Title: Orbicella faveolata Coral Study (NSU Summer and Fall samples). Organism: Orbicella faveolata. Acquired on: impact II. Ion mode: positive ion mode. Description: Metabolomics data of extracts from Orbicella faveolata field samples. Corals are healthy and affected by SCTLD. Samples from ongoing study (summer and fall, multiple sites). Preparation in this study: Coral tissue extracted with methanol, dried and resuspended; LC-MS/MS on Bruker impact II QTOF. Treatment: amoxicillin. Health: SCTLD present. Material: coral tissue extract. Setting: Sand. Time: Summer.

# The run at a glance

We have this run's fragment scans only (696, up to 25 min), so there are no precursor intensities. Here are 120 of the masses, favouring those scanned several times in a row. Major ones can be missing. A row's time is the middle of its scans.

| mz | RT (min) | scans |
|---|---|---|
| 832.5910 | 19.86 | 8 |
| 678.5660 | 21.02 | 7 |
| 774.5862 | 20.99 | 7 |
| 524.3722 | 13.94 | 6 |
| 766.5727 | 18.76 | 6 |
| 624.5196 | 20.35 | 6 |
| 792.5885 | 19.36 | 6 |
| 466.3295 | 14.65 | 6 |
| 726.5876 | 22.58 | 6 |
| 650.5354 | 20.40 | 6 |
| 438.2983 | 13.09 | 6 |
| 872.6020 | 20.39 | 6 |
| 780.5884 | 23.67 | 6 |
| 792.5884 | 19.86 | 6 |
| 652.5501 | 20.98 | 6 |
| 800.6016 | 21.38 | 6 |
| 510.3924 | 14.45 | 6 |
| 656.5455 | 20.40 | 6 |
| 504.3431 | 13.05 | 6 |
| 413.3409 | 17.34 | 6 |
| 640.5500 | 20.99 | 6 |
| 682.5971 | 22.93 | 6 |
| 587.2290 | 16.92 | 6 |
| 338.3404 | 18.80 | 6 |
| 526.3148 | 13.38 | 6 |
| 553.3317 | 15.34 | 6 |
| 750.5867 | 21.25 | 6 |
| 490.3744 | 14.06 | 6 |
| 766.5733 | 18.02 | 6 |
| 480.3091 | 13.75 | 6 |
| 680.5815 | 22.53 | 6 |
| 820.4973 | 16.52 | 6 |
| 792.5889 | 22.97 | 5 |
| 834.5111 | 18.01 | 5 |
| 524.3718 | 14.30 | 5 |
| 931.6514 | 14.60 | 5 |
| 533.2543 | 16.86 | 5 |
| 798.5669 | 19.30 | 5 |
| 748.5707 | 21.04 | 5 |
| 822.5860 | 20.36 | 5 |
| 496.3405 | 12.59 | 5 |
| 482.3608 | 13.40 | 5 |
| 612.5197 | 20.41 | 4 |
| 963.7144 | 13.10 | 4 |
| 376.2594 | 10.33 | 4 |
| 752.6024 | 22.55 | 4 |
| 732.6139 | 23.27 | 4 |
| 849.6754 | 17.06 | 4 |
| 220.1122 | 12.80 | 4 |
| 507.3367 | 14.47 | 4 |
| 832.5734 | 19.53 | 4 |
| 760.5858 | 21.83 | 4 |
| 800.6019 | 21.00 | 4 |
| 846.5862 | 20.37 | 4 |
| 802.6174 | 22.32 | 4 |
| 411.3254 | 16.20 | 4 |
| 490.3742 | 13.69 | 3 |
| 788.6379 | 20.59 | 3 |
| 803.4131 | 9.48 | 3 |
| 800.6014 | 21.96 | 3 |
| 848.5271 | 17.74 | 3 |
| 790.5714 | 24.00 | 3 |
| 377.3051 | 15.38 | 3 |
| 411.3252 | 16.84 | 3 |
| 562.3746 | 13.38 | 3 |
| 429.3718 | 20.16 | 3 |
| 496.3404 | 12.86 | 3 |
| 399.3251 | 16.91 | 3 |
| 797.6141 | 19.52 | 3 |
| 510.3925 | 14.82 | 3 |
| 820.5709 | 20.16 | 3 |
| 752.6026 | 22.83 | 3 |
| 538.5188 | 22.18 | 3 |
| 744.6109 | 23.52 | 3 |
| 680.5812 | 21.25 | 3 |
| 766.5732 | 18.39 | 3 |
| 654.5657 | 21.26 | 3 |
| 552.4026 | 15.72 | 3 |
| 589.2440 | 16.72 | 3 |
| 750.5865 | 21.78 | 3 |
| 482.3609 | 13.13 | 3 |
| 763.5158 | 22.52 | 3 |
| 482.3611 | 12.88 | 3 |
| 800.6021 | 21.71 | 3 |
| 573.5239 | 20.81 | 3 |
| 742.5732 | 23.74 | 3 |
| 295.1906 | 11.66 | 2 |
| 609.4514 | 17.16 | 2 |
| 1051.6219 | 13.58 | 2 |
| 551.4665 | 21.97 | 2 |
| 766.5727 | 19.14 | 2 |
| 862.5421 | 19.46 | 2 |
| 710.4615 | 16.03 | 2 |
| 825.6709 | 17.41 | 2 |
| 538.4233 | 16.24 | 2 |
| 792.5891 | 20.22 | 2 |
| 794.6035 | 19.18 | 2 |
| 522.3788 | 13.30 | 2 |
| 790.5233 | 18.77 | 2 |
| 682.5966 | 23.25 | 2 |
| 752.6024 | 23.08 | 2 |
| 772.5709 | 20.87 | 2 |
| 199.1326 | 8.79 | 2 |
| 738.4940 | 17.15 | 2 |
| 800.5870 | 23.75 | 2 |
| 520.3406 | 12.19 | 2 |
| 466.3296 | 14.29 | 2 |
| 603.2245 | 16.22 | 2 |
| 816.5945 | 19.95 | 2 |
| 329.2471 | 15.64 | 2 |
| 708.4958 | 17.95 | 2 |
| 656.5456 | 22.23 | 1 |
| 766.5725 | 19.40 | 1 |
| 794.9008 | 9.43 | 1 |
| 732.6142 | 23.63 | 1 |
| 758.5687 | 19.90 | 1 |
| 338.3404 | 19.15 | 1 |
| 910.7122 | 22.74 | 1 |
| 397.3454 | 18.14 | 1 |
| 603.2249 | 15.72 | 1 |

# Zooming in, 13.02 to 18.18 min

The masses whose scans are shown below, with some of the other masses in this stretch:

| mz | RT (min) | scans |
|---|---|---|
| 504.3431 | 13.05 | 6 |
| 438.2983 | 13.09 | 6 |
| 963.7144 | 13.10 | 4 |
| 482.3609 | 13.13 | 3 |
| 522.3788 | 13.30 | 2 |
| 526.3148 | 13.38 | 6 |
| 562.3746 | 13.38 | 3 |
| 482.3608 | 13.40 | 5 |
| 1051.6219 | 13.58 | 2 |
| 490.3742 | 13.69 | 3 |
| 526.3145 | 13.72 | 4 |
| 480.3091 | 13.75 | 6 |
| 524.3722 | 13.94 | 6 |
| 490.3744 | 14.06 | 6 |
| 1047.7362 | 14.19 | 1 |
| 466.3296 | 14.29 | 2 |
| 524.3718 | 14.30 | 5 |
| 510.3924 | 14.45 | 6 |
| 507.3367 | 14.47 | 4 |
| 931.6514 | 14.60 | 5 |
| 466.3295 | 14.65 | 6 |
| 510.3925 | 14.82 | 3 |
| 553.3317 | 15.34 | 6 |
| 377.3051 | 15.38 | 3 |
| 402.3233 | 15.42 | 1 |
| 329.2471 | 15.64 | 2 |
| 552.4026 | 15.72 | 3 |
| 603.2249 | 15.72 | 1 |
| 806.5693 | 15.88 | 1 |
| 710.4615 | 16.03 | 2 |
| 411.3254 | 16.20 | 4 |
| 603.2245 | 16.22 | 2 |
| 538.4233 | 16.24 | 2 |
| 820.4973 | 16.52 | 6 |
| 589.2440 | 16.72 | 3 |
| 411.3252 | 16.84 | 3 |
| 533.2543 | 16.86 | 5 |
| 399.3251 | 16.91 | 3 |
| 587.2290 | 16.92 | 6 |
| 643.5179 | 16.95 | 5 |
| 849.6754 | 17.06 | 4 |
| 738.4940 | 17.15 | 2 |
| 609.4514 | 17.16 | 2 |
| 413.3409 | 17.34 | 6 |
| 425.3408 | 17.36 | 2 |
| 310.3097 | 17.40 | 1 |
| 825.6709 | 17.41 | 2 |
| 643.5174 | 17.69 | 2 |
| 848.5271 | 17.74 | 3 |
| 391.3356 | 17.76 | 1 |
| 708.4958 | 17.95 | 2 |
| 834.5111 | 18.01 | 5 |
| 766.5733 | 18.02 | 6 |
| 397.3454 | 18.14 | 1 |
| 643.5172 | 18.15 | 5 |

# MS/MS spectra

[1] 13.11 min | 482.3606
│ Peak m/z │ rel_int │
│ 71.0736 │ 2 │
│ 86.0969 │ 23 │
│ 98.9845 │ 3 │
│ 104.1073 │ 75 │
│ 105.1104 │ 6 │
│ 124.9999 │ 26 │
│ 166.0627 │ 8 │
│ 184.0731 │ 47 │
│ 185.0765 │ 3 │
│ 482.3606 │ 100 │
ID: C24H52NO6P, seen as [M+H]+: LPC O-16:0. Compound class: ether lysophosphatidylcholine.
Annotated peaks: m/z 86.0969 C5H12N+ | m/z 98.9845 H4O4P+ | m/z 104.1073 C5H14NO+ | m/z 124.9999 C2H6O4P+ | m/z 166.0627 C5H13NO3P+ | m/z 482.3606 C24H53NO6P+ precursor

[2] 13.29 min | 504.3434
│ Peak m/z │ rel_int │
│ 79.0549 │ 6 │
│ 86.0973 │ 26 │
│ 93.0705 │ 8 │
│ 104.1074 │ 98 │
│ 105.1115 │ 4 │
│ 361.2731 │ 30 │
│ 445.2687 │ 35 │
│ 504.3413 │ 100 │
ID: Comes out with scan 1, and together they fit one molecule, C24H52NO6P, as [M+H]+ there and [M+Na]+ here. A weak lead: LPC O-16:0, C24H52NO6P, [M+Na]+. (p = 0.58).
Annotated peaks: m/z 79.0549 C6H7+ | m/z 86.0973 C5H12N+ | m/z 93.0705 C7H9+ | m/z 104.1074 C5H14NO+ | m/z 445.2687 C21H43NaO6P+ (loss of C3H9N) | m/z 504.3413 C24H52NNaO6P+ precursor

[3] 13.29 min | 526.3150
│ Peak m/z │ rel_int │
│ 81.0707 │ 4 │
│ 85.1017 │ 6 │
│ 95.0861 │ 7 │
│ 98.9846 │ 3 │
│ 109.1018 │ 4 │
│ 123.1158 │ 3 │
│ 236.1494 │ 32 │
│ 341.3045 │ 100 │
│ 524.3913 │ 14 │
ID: Likely formula C24H48NO9P ([M+H]+, ion C24H49NO9P+). (p = 0.76). Likely class: Glycerophospholipids.
Annotated peaks: m/z 85.1017 C6H13+ | m/z 95.0861 C7H11+ | m/z 236.1494 C10H22NO5+ | m/z 341.3045 C21H41O3+

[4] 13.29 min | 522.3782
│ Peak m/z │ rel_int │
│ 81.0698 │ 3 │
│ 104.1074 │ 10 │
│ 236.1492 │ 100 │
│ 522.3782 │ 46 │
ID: Best ion formula, uncertain: C30H52NO6+. (p = 0.77).
Annotated peaks: m/z 104.1074 C5H14NO+ | m/z 236.1492 C10H22NO5+ | m/z 522.3782 C30H52NO6+ precursor

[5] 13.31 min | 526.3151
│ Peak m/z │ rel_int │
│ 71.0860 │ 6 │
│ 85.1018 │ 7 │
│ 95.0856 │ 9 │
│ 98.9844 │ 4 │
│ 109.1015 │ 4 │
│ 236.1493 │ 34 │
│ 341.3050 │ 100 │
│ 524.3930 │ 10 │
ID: Likely formula C24H48NO9P ([M+H]+, ion C24H49NO9P+). (p = 0.76). Likely class: Glycerophospholipids.
Annotated peaks: m/z 71.0860 C5H11+ | m/z 85.1018 C6H13+ | m/z 95.0856 C7H11+ | m/z 236.1493 C10H22NO5+ | m/z 341.3050 C21H41O3+

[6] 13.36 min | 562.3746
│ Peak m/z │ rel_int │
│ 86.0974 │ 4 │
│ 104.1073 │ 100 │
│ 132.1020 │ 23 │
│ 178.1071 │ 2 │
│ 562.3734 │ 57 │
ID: [M+H]+ of C32H51NO7; a weak lead is LDGCC 22:6, CCC=CCC=CCC=CCC=CCC=CCC=CCCC(=O)OCC(O)COC(OCC[N+](C)(C)C)C(=O)[O-] or something close to it. (p = 0.67). Likely class: Glycerolipids.
Annotated peaks: m/z 104.1073 C5H14NO+ | m/z 132.1020 C6H14NO2+ | m/z 562.3734 C32H52NO7+ precursor

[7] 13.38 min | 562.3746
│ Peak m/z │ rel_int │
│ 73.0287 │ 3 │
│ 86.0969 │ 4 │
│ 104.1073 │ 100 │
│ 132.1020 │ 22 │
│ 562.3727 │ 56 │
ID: [M+H]+ of C32H51NO7; a weak lead is LDGCC 22:6, CCC=CCC=CCC=CCC=CCC=CCC=CCCC(=O)OCC(O)COC(OCC[N+](C)(C)C)C(=O)[O-] or something close to it. (p = 0.67). Likely class: Glycerolipids.
Annotated peaks: m/z 104.1073 C5H14NO+ | m/z 132.1020 C6H14NO2+ | m/z 562.3727 C32H52NO7+ precursor

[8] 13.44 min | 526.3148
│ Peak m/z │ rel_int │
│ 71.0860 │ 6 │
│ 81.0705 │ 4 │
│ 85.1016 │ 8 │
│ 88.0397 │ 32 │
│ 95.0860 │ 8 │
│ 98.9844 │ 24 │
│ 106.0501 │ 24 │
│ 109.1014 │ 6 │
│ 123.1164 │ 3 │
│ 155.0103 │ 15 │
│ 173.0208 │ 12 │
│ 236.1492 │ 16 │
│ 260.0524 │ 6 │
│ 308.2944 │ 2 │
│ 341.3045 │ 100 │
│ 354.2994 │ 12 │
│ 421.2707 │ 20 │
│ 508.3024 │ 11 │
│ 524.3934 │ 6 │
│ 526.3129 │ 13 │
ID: A weak lead: LPS 18:0, C24H48NO9P, [M+H]+. (p = 0.67).
Annotated peaks: m/z 71.0860 C5H11+ | m/z 81.0705 C6H9+ | m/z 85.1016 C6H13+ | m/z 88.0397 C3H6NO2+ | m/z 95.0860 C7H11+ | m/z 98.9844 H4O4P+ | m/z 106.0501 C3H8NO3+ | m/z 109.1014 C8H13+ | m/z 155.0103 C3H8O5P+ | m/z 173.0208 C3H10O6P+ | m/z 236.1492 C10H22NO5+ | m/z 260.0524 C6H15NO8P+ | m/z 341.3045 C21H41O3+ | m/z 354.2994 C21H40NO3+ | m/z 421.2707 C21H42O6P+ | m/z 508.3024 C24H47NO8P+ (loss of H2O) | m/z 526.3129 C24H49NO9P+ precursor

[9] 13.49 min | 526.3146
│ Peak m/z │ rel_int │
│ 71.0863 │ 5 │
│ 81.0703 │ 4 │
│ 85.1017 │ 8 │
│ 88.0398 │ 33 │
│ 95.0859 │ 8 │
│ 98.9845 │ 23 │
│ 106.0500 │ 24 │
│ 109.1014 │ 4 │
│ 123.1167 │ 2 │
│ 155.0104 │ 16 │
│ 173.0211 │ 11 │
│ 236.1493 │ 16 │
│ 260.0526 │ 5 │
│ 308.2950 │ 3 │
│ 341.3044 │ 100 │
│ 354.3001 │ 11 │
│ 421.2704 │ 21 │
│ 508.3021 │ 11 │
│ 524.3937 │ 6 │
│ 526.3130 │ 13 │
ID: A weak lead: LPS 18:0, C24H48NO9P, [M+H]+. (p = 0.67).
Annotated peaks: m/z 71.0863 C5H11+ | m/z 85.1017 C6H13+ | m/z 88.0398 C3H6NO2+ | m/z 95.0859 C7H11+ | m/z 98.9845 H4O4P+ | m/z 106.0500 C3H8NO3+ | m/z 109.1014 C8H13+ | m/z 155.0104 C3H8O5P+ | m/z 173.0211 C3H10O6P+ | m/z 236.1493 C10H22NO5+ | m/z 260.0526 C6H15NO8P+ | m/z 341.3044 C21H41O3+ | m/z 354.3001 C21H40NO3+ | m/z 421.2704 C21H42O6P+ | m/z 508.3021 C24H47NO8P+ (loss of H2O) | m/z 526.3130 C24H49NO9P+ precursor

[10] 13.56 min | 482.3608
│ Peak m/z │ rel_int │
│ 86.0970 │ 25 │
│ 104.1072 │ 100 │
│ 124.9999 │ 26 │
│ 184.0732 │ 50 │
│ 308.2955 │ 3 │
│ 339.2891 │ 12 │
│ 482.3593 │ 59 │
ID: Probably LPC O-16:0, C24H52NO6P, as [M+H]+. (p = 0.74).
Annotated peaks: m/z 86.0970 C5H12N+ | m/z 104.1072 C5H14NO+ | m/z 124.9999 C2H6O4P+ | m/z 339.2891 C21H39O3+ | m/z 482.3593 C24H53NO6P+ precursor

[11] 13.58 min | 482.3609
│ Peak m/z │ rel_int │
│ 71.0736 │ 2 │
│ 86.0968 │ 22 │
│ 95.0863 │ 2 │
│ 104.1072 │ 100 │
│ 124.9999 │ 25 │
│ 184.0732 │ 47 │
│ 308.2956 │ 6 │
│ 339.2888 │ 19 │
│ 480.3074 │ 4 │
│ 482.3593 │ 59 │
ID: Probably LPC O-16:0, C24H52NO6P, as [M+H]+. (p = 0.73).
Annotated peaks: m/z 86.0968 C5H12N+ | m/z 104.1072 C5H14NO+ | m/z 124.9999 C2H6O4P+ | m/z 339.2888 C21H39O3+ | m/z 482.3593 C24H53NO6P+ precursor

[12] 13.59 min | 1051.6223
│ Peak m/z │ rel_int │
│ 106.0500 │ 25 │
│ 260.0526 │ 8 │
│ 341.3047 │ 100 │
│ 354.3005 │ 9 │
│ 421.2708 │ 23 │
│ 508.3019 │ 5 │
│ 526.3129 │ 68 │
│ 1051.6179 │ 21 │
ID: A weak lead: LPS 18:0, C24H48NO9P, [2M+H]+. This ion alone may not settle the call. (p = 0.56).
Annotated peaks: m/z 106.0500 C3H8NO3+ | m/z 260.0526 C6H15NO8P+ | m/z 341.3047 C21H41O3+ | m/z 354.3005 C21H40NO3+ | m/z 1051.6179 C48H97N2O18P2+ precursor

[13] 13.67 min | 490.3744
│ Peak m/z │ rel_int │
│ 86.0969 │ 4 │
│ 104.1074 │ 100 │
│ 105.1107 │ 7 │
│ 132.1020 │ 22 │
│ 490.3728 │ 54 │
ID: [M+H]+ of C26H51NO7; probably LDGCC 16:0, CCCCCCCCCCCCCCCC(=O)OCC(O)COC(OCC[N+](C)(C)C)C(=O)[O-] or a near isomer. (p = 0.84).
Annotated peaks: m/z 86.0969 C5H12N+ | m/z 104.1074 C5H14NO+ | m/z 132.1020 C6H14NO2+ | m/z 490.3728 C26H52NO7+ precursor

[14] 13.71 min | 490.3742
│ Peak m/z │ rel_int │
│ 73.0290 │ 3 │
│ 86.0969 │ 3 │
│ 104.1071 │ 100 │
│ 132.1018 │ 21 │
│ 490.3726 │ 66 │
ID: [M+H]+ of C26H51NO7; probably LDGCC 16:0, CCCCCCCCCCCCCCCC(=O)OCC(O)COC(OCC[N+](C)(C)C)C(=O)[O-] or a near isomer. (p = 0.84).
Annotated peaks: m/z 104.1071 C5H14NO+ | m/z 132.1018 C6H14NO2+ | m/z 490.3726 C26H52NO7+ precursor

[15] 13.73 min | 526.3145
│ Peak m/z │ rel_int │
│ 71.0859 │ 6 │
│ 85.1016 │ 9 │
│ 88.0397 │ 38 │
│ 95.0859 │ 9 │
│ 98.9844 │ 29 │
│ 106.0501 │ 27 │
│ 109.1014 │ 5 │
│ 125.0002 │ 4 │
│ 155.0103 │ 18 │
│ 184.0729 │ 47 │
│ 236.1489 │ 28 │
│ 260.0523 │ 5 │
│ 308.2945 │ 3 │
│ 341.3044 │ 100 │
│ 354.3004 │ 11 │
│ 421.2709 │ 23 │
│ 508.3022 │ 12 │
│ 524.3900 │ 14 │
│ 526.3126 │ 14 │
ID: A weak lead: LPS 18:0, C24H48NO9P, [M+H]+. (p = 0.59).
Annotated peaks: m/z 71.0859 C5H11+ | m/z 85.1016 C6H13+ | m/z 88.0397 C3H6NO2+ | m/z 95.0859 C7H11+ | m/z 98.9844 H4O4P+ | m/z 106.0501 C3H8NO3+ | m/z 109.1014 C8H13+ | m/z 125.0002 C2H6O4P+ | m/z 155.0103 C3H8O5P+ | m/z 236.1489 C10H22NO5+ | m/z 260.0523 C6H15NO8P+ | m/z 341.3044 C21H41O3+ | m/z 354.3004 C21H40NO3+ | m/z 421.2709 C21H42O6P+ | m/z 508.3022 C24H47NO8P+ (loss of H2O) | m/z 526.3126 C24H49NO9P+ precursor

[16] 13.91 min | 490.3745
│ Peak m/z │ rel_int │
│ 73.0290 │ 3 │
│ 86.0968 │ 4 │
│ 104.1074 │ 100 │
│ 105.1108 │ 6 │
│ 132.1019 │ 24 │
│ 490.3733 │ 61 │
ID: [M+H]+ of C26H51NO7; probably LDGCC 16:0, CCCCCCCCCCCCCCCC(=O)OCC(O)COC(OCC[N+](C)(C)C)C(=O)[O-] or a near isomer. (p = 0.84).
Annotated peaks: m/z 86.0968 C5H12N+ | m/z 104.1074 C5H14NO+ | m/z 132.1019 C6H14NO2+ | m/z 490.3733 C26H52NO7+ precursor

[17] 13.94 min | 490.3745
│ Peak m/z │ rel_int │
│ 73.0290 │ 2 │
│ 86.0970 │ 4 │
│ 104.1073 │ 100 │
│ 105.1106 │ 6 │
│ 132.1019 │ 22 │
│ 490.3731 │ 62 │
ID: [M+H]+ of C26H51NO7; probably LDGCC 16:0, CCCCCCCCCCCCCCCC(=O)OCC(O)COC(OCC[N+](C)(C)C)C(=O)[O-] or a near isomer. (p = 0.84).
Annotated peaks: m/z 86.0970 C5H12N+ | m/z 104.1073 C5H14NO+ | m/z 132.1019 C6H14NO2+ | m/z 490.3731 C26H52NO7+ precursor

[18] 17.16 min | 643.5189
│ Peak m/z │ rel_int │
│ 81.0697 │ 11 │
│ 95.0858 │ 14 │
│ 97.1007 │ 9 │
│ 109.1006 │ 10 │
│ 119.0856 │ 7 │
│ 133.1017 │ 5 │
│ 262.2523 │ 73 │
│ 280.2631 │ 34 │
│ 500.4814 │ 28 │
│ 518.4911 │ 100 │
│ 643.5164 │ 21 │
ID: Likely formula C36H71N2O5P ([M+H]+, ion C36H72N2O5P+). (p = 0.73).
Structure candidates for C36H71N2O5P [M+H]+, most likely first: CCCCCCCCCC=CCCC=CC(O)C(COP(=O)(O)CCN)NC(=O)CCCCCCCCCCCCCCC (0.57) | none of these (0.43)
Annotated peaks: m/z 81.0697 C6H9+ | m/z 95.0858 C7H11+ | m/z 97.1007 C7H13+ | m/z 109.1006 C8H13+ | m/z 119.0856 C9H11+ | m/z 133.1017 C10H13+ | m/z 262.2523 C18H32N+ | m/z 280.2631 C18H34NO+ | m/z 500.4814 C34H62NO+ | m/z 518.4911 C34H64NO2+ | m/z 643.5164 C36H72N2O5P+ precursor

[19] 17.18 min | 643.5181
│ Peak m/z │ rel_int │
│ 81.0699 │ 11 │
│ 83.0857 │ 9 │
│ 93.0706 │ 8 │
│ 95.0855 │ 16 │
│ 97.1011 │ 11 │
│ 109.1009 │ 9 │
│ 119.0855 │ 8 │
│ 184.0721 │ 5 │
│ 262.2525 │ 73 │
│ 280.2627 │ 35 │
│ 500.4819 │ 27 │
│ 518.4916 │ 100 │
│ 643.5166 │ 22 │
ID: Likely formula C36H71N2O5P ([M+H]+, ion C36H72N2O5P+). (p = 0.73).
Structure candidates for C36H71N2O5P [M+H]+, most likely first: CCCCCCCCCC=CCCC=CC(O)C(COP(=O)(O)CCN)NC(=O)CCCCCCCCCCCCCCC (0.57) | none of these (0.43)
Annotated peaks: m/z 81.0699 C6H9+ | m/z 83.0857 C6H11+ | m/z 93.0706 C7H9+ | m/z 95.0855 C7H11+ | m/z 97.1011 C7H13+ | m/z 109.1009 C8H13+ | m/z 119.0855 C9H11+ | m/z 262.2525 C18H32N+ | m/z 280.2627 C18H34NO+ | m/z 500.4819 C34H62NO+ | m/z 518.4916 C34H64NO2+ | m/z 643.5166 C36H72N2O5P+ precursor

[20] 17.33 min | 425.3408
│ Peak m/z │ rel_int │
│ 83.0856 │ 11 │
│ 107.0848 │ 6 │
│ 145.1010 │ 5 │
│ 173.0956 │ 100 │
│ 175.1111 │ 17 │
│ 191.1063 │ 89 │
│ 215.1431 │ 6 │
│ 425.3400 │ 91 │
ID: Best ion formula, uncertain: C29H45O2+. (p = 0.63). Likely class: Steroids and steroid derivatives.
Structure candidates for C29H44O2 [M+H]+, most likely first: CCC(C=CC(C)C1CCC2C3=C(CCC21C)C1(C)CCC(O)CC1=CC3=O)C(C)C (0.18) | CC(CCC(C)C1CCC2C3=C(CCC21C)C1(C)CCC(O)CC1=CC3=O)C1CC1C (0.06) | none of these (0.76)
Annotated peaks: m/z 83.0856 C6H11+ | m/z 107.0848 C8H11+ | m/z 145.1010 C11H13+ | m/z 173.0956 C12H13O+ | m/z 175.1111 C12H15O+ | m/z 191.1063 C12H15O2+ | m/z 215.1431 C15H19O+ | m/z 425.3400 C29H45O2+ precursor

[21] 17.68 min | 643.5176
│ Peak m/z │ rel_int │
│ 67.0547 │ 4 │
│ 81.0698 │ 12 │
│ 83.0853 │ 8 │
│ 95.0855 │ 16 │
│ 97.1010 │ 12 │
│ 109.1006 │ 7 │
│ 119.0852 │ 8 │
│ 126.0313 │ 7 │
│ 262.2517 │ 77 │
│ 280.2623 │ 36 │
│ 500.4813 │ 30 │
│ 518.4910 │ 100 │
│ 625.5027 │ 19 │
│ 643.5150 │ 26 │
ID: Likely formula C36H71N2O5P ([M+H]+, ion C36H72N2O5P+). (p = 0.73).
Structure candidates for C36H71N2O5P [M+H]+, most likely first: CCCCCCCCCC=CCCC=CC(O)C(COP(=O)(O)CCN)NC(=O)CCCCCCCCCCCCCCC (0.57) | none of these (0.43)
Annotated peaks: m/z 67.0547 C5H7+ | m/z 81.0698 C6H9+ | m/z 83.0853 C6H11+ | m/z 95.0855 C7H11+ | m/z 97.1010 C7H13+ | m/z 109.1006 C8H13+ | m/z 119.0852 C9H11+ | m/z 126.0313 C2H9NO3P+ | m/z 262.2517 C18H32N+ | m/z 280.2623 C18H34NO+ | m/z 500.4813 C34H62NO+ | m/z 518.4910 C34H64NO2+ | m/z 625.5027 C36H70N2O4P+ (loss of H2O) | m/z 643.5150 C36H72N2O5P+ precursor

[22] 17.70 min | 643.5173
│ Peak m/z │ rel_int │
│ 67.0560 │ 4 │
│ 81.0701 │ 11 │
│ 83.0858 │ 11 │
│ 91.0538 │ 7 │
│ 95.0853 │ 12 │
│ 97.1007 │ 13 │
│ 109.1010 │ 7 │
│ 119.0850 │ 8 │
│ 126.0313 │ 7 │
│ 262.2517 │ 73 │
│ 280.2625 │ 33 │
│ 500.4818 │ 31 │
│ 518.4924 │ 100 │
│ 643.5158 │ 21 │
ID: Likely formula C36H71N2O5P ([M+H]+, ion C36H72N2O5P+). (p = 0.73).
Structure candidates for C36H71N2O5P [M+H]+, most likely first: CCCCCCCCCC=CCCC=CC(O)C(COP(=O)(O)CCN)NC(=O)CCCCCCCCCCCCCCC (0.57) | none of these (0.43)
Annotated peaks: m/z 81.0701 C6H9+ | m/z 83.0858 C6H11+ | m/z 91.0538 C7H7+ | m/z 95.0853 C7H11+ | m/z 97.1007 C7H13+ | m/z 109.1010 C8H13+ | m/z 119.0850 C9H11+ | m/z 126.0313 C2H9NO3P+ | m/z 262.2517 C18H32N+ | m/z 280.2625 C18H34NO+ | m/z 500.4818 C34H62NO+ | m/z 518.4924 C34H64NO2+ | m/z 643.5158 C36H72N2O5P+ precursor

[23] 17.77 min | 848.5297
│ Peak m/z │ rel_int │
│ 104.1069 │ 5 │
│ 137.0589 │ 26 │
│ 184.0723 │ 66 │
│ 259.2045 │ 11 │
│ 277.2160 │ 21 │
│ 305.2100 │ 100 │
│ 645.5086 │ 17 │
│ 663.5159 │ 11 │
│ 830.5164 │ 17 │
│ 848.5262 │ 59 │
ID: Precursor loses H2O to 830.5164. By mass alone: 104.1069 C5H14NO+. No confident formula. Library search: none.

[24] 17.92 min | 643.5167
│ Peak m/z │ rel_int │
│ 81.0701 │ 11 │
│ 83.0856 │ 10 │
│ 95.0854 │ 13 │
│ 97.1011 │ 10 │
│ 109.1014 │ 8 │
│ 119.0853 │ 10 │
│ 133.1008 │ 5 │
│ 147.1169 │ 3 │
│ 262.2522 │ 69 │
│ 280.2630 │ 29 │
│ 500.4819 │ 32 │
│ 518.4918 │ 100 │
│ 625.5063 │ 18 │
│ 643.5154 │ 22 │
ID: Likely formula C36H71N2O5P ([M+H]+, ion C36H72N2O5P+). (p = 0.73).
Structure candidates for C36H71N2O5P [M+H]+, most likely first: CCCCCCCCCC=CCCC=CC(O)C(COP(=O)(O)CCN)NC(=O)CCCCCCCCCCCCCCC (0.57) | none of these (0.43)
Annotated peaks: m/z 81.0701 C6H9+ | m/z 83.0856 C6H11+ | m/z 95.0854 C7H11+ | m/z 97.1011 C7H13+ | m/z 109.1014 C8H13+ | m/z 119.0853 C9H11+ | m/z 133.1008 C10H13+ | m/z 262.2522 C18H32N+ | m/z 280.2630 C18H34NO+ | m/z 500.4819 C34H62NO+ | m/z 518.4918 C34H64NO2+ | m/z 625.5063 C36H70N2O4P+ (loss of H2O) | m/z 643.5154 C36H72N2O5P+ precursor

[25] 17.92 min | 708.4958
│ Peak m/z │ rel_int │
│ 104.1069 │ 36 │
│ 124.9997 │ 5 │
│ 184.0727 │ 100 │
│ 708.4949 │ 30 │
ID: A weak lead: LPC 32:6, C40H70NO7P, [M+H]+. (p = 0.67).
Annotated peaks: m/z 104.1069 C5H14NO+ | m/z 124.9997 C2H6O4P+ | m/z 708.4949 C40H71NO7P+ precursor

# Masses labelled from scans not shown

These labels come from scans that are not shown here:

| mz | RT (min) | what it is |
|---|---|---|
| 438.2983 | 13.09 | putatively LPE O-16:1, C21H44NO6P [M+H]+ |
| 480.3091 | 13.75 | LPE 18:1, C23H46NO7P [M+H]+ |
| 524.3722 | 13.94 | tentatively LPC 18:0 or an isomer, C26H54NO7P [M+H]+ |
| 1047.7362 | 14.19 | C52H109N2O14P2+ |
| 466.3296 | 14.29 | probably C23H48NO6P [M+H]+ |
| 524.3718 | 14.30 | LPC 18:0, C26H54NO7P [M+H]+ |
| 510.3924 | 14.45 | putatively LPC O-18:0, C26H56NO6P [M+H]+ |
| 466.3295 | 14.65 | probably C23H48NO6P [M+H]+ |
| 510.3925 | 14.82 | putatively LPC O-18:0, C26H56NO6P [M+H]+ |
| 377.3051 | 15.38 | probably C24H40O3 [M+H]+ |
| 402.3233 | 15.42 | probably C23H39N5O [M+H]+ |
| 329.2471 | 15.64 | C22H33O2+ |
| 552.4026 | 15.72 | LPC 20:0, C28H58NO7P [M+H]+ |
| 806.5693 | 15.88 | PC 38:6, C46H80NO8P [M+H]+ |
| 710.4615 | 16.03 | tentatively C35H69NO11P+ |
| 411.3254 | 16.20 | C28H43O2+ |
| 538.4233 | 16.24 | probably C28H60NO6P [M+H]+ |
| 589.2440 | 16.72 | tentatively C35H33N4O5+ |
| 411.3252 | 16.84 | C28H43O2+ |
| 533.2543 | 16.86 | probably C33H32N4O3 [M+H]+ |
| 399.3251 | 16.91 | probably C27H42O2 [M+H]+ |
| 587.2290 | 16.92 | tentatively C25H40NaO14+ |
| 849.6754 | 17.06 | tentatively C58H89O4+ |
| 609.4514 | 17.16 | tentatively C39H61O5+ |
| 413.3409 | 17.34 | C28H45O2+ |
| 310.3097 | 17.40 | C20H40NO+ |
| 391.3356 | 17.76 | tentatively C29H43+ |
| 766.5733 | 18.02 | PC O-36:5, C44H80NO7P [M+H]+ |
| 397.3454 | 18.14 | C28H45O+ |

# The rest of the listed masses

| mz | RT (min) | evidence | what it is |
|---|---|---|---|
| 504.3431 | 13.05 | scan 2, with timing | probably [M+Na]+ of the molecule that gives 482.3609 (putatively LPC O-16:0) |
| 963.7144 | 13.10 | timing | probably [2M+H]+ of the molecule that gives 482.3609 (putatively LPC O-16:0) |
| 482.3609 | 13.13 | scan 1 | putatively LPC O-16:0, C24H52NO6P [M+H]+ |
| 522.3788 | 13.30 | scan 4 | tentatively C30H52NO6+ |
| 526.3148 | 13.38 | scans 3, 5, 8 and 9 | tentatively LPS 18:0, C24H48NO9P [M+H]+ |
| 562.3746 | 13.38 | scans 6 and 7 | tentatively LDGCC 22:6 or an isomer, C32H51NO7 [M+H]+ |
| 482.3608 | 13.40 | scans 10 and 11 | likely LPC O-16:0, C24H52NO6P [M+H]+ |
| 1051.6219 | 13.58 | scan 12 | tentatively LPS 18:0, C24H48NO9P [2M+H]+ |
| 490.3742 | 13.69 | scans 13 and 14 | likely LDGCC 16:0 or an isomer, C26H51NO7 [M+H]+ |
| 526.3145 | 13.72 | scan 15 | tentatively LPS 18:0, C24H48NO9P [M+H]+ |
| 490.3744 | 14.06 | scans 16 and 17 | likely LDGCC 16:0 or an isomer, C26H51NO7 [M+H]+ |
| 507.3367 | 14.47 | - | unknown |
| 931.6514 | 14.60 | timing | probably [2M+H]+ of the molecule that gives 466.3295 (C23H48NO6P) |
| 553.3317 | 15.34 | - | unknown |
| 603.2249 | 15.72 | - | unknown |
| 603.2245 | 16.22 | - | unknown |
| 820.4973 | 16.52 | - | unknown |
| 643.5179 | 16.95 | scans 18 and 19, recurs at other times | probably C36H71N2O5P [M+H]+ (perhaps background, or a peak's tail) |
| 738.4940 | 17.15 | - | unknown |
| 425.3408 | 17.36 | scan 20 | tentatively C29H45O2+ |
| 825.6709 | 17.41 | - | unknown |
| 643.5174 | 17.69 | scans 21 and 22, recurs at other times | probably C36H71N2O5P [M+H]+ (perhaps background, or a peak's tail) |
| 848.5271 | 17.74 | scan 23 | unknown |
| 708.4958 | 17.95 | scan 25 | tentatively LPC 32:6, C40H70NO7P [M+H]+ |
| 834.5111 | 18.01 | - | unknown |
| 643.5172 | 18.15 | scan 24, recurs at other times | probably C36H71N2O5P [M+H]+ (perhaps background, or a peak's tail) |

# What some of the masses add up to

- At 13.13 min, 3 masses probably come from one molecule, putatively LPC O-16:0 (C24H52NO6P): 482.3609 [M+H]+, 504.3431 [M+Na]+ and 963.7144 [2M+H]+.
- At 14.65 min, 2 masses probably come from one molecule, C23H48NO6P: 466.3295 [M+H]+ and 931.6514 [2M+H]+.